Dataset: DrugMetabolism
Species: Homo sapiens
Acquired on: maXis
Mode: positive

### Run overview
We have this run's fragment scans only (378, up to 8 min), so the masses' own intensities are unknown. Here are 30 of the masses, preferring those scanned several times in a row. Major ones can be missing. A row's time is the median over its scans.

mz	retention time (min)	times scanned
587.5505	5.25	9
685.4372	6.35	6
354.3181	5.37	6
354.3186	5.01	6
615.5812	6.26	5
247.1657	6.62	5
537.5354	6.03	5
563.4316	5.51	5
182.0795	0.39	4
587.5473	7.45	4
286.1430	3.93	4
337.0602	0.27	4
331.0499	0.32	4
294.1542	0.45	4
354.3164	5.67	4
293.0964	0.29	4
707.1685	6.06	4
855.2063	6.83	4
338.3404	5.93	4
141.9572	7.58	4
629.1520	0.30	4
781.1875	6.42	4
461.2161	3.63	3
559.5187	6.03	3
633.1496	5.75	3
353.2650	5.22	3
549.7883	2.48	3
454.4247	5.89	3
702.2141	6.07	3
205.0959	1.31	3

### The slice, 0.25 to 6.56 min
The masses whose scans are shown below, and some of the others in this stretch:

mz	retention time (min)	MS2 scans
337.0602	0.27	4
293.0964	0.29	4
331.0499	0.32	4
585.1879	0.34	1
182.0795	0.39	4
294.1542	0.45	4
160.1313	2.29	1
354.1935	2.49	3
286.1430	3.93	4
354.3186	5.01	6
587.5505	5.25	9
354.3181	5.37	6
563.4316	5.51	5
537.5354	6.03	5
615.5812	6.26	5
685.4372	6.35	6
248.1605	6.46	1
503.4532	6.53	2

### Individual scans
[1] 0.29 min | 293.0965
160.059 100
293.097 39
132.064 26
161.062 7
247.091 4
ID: [M+H]+, C10H16N2O8, O=C(O)CN(CCN(CC(=O)O)CC(=O)O)CC(=O)O, EDTA [level 2].
Assigned peaks: m/z 132.064 C5H10NO3+; m/z 160.059 C6H10NO4+; m/z 247.091 C9H15N2O6+ loss of CH2O2; m/z 293.097 C10H17N2O8+ precursor

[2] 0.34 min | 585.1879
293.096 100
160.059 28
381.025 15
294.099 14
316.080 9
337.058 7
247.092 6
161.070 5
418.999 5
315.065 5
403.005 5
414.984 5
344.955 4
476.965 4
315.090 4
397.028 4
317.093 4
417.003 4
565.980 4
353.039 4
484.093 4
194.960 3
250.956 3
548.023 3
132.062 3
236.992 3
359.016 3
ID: Comes out with scan 1, and together they fit one molecule, C10H16N2O8, as [M+H]+ there and [2M+H]+ here. [2M+H]+ of C10H16N2O8; a weak lead is EDTA, O=C(O)CN(CCN(CC(=O)O)CC(=O)O)CC(=O)O or something close to it. This ion alone may not settle the call. (p = 0.60).
Assigned peaks: m/z 160.059 C6H10NO4+; m/z 161.070 C9H9N2O+; m/z 247.092 C9H15N2O6+; m/z 293.096 C10H17N2O8+; m/z 316.080 C16H14NO6+; m/z 397.028 C6H13N4O16+; m/z 403.005 C9H11N2O16+; m/z 414.984 C8H7N4O16+

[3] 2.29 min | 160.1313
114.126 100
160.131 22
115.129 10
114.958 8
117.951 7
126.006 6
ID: Ion formula C8H18NO2+; adduct and structure open. A better scan would help confirm this. (p = 0.93).
Assigned peaks: m/z 114.126 C7H16N+ loss of CH2O2; m/z 160.131 C8H18NO2+ precursor

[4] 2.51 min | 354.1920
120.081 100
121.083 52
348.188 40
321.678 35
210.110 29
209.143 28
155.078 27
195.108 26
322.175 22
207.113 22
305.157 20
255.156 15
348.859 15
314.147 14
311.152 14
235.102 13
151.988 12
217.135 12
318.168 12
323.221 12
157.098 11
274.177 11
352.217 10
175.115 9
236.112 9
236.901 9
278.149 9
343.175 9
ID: Best ion formula, uncertain: C16H29NNaO6+. This ion alone may not settle the call.

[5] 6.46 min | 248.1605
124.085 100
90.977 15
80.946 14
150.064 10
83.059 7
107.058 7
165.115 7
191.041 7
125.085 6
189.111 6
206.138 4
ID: Candidate ion formulas, none certain: C10H22N3O4+ 0.18.

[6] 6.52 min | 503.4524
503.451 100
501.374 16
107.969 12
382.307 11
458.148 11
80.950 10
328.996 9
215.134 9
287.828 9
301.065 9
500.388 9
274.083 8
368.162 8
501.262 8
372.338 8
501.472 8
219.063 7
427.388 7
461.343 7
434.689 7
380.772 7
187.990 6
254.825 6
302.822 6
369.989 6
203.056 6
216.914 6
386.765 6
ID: Ion formula C30H60N2NaO2+; adduct and structure open. This ion alone may not settle the call.

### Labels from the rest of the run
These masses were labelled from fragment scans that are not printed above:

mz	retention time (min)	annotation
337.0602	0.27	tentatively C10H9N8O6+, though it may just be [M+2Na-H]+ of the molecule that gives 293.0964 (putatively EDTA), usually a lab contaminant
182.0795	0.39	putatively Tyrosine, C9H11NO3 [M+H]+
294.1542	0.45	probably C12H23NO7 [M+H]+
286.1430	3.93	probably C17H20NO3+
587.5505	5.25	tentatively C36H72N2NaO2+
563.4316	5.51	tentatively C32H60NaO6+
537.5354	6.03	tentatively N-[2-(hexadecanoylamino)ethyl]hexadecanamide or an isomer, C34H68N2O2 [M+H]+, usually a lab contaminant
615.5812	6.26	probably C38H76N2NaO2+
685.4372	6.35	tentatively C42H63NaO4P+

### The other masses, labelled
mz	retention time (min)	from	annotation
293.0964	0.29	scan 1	putatively EDTA, C10H16N2O8 [M+H]+, usually a lab contaminant
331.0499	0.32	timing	probably [M+K]+ of the molecule that gives 293.0964 (putatively EDTA), usually a lab contaminant
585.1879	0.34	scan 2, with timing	probably [2M+H]+ of the molecule that gives 293.0964 (putatively EDTA), usually a lab contaminant
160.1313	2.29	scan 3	probably C8H18NO2+
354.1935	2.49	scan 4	tentatively C16H29NNaO6+
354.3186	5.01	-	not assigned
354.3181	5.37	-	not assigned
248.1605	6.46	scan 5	not assigned
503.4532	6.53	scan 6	probably C30H60N2NaO2+

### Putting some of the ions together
- At 0.29 min, 3 masses probably come from one molecule, putatively EDTA (C10H16N2O8), usually a lab contaminant: 293.0964 [M+H]+, 331.0499 [M+K]+ and 585.1879 [2M+H]+.